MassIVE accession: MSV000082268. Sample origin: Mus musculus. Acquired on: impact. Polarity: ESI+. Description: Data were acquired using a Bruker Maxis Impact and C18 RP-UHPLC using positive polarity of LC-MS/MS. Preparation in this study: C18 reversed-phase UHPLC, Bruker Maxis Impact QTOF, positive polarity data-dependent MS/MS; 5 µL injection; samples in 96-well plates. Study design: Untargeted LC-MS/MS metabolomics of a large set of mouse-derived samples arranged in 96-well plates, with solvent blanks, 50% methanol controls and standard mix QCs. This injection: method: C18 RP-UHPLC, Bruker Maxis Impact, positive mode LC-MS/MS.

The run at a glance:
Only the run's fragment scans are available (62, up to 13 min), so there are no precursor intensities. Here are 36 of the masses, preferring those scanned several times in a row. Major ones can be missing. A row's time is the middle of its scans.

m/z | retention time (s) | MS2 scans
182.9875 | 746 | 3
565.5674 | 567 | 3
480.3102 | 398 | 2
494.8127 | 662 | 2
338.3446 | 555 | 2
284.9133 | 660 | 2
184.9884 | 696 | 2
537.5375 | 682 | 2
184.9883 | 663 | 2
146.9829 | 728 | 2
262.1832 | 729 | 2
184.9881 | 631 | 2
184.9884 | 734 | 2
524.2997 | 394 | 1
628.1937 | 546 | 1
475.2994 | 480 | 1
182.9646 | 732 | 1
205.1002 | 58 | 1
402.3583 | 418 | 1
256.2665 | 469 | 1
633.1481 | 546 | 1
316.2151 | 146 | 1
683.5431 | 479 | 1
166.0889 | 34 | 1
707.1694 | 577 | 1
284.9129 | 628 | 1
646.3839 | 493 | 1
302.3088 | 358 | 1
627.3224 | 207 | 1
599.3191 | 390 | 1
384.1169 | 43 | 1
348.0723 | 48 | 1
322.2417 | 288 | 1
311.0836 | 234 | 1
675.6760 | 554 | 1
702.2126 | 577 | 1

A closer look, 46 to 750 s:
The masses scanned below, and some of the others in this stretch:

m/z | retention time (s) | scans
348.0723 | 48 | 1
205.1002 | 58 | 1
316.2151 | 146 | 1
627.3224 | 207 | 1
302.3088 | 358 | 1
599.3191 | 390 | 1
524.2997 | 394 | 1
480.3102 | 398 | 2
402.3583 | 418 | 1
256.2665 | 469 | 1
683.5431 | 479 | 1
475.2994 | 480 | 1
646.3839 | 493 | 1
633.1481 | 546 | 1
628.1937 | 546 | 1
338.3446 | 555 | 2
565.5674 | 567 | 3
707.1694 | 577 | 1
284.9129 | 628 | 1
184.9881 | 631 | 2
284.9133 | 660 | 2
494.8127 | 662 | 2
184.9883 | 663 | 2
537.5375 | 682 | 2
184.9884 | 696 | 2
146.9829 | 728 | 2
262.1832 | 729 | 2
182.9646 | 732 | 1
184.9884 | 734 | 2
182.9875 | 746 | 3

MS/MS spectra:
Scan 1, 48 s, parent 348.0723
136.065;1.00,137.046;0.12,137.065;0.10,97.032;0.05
The ion is C10H15N5O7P+. A better scan would help confirm this.

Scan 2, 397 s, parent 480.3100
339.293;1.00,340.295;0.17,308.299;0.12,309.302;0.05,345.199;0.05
The ion is C23H47NO7P+. A better scan would help confirm this.

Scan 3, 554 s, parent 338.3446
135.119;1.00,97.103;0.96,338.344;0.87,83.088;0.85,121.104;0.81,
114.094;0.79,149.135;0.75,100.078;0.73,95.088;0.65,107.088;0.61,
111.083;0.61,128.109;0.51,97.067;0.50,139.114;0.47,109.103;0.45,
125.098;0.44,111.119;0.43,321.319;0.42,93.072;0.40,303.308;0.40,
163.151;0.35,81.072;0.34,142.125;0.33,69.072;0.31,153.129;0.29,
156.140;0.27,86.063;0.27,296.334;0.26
Best ion formula, uncertain: C22H44NO+. A better scan would help confirm this. Much of the strong signal is not assigned to this ion.

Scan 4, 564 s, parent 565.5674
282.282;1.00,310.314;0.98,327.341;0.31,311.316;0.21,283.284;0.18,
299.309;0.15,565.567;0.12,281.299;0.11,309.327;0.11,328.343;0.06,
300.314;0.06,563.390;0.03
Best ion formula, uncertain: C36H73N2O2+. The call may need more than this one scan.

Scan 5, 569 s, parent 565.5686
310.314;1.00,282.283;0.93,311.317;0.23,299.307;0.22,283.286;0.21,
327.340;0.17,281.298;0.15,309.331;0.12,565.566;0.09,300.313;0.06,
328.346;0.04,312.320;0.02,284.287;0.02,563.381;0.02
Best ion formula, uncertain: C36H73N2O2+. The call may need more than this one scan. Much of the strong signal is not assigned to this ion.

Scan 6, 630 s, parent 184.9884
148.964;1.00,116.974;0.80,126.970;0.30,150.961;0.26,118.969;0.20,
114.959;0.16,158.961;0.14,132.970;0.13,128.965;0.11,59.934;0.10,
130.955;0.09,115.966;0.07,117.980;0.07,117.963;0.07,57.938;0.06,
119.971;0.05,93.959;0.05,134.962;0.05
Reads as inorganic or metal-containing ion. Confidence 0.80.

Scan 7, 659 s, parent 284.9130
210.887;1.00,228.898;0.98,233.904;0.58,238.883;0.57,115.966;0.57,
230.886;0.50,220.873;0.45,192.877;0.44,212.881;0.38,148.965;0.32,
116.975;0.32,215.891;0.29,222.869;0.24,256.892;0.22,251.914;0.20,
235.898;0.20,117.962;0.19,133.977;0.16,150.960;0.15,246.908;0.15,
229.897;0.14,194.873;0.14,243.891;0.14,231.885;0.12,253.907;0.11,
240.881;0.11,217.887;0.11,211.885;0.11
Reads as inorganic or metal-containing ion. Confidence 0.80.

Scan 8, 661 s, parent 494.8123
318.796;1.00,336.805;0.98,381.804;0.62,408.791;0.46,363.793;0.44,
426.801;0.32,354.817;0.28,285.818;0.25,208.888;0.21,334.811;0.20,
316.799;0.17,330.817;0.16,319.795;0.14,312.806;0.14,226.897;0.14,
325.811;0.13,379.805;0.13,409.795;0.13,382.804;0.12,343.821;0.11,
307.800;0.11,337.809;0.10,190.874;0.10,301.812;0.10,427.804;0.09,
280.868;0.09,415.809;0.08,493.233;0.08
Reads as inorganic or metal-containing ion. Confidence 0.80.

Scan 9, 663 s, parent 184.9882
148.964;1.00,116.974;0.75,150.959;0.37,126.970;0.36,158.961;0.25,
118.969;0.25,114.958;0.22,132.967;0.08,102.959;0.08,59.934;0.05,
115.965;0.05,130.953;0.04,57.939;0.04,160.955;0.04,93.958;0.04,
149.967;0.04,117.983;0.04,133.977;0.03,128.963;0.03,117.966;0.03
Reads as inorganic or metal-containing ion. Confidence 0.80.

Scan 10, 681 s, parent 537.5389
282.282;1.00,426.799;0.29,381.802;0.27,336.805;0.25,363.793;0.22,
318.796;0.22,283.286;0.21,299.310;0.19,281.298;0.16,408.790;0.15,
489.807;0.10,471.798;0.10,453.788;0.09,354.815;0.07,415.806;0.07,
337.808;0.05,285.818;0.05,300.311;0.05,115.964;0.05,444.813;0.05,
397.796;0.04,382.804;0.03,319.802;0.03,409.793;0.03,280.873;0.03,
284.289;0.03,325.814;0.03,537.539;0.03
Best ion formula, uncertain: C34H69N2O2+. A better scan would help confirm this. Much of the strong signal is not assigned to this ion.

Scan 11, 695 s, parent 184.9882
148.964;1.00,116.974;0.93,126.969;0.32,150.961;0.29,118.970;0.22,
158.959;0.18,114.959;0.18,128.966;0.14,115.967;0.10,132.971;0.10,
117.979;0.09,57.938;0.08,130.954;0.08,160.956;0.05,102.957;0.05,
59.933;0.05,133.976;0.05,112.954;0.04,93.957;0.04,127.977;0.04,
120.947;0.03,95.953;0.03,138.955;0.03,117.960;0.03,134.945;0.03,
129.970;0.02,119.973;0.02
Reads as inorganic or metal-containing ion. Confidence 0.80.

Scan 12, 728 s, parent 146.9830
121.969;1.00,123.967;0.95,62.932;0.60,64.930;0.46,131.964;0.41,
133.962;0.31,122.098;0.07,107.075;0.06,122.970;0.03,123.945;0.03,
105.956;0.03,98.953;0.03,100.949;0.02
Reads as inorganic or metal-containing ion. Confidence 0.80.

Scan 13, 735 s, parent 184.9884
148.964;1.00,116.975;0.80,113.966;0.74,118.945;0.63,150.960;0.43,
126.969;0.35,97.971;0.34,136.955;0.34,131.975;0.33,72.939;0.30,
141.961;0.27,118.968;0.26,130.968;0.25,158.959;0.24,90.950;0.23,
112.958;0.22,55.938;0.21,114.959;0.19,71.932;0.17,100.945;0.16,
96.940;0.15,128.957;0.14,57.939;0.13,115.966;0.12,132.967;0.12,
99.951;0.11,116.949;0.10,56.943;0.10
Reads as inorganic or metal-containing ion. A better scan would help confirm this. Confidence 0.78.

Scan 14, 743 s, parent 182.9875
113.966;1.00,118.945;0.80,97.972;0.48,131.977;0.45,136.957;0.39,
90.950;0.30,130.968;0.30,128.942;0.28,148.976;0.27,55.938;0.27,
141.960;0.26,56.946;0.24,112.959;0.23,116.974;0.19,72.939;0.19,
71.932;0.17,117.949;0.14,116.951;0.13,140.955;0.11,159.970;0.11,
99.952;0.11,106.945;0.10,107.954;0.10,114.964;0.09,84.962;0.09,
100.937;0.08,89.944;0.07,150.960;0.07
Reads as inorganic or metal-containing ion. Confidence 0.80.

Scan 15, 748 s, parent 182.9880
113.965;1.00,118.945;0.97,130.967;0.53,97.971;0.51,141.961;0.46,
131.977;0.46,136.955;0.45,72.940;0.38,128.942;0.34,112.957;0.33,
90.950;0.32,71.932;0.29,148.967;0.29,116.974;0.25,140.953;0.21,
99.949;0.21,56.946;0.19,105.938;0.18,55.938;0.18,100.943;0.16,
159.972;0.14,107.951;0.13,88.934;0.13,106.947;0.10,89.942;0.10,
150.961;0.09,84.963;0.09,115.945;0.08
Reads as inorganic or metal-containing ion. Confidence 0.80.

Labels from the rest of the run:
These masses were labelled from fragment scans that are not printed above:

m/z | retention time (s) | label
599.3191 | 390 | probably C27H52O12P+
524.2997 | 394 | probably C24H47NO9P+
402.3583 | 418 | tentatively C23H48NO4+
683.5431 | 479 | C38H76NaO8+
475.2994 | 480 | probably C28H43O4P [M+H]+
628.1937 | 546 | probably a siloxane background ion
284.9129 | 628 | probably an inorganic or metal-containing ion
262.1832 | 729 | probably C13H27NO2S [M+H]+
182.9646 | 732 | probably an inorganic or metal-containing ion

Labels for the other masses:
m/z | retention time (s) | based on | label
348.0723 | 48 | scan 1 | probably C10H15N5O7P+
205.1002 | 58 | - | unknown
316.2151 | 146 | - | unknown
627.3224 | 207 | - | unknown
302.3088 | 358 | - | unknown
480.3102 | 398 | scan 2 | probably C23H47NO7P+
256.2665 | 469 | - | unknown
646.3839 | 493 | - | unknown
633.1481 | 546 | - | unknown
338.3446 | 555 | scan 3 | tentatively C22H44NO+ (the spectrum may be mixed)
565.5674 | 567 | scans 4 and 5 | tentatively C36H73N2O2+
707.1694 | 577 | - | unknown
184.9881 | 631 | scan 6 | probably an inorganic or metal-containing ion
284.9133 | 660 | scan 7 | probably an inorganic or metal-containing ion
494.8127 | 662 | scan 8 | probably an inorganic or metal-containing ion
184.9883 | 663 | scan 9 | probably an inorganic or metal-containing ion
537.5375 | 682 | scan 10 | tentatively C34H69N2O2+ (the spectrum may be mixed)
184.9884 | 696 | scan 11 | probably an inorganic or metal-containing ion
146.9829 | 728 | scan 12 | probably an inorganic or metal-containing ion
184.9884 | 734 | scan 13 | probably an inorganic or metal-containing ion
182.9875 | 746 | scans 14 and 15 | probably an inorganic or metal-containing ion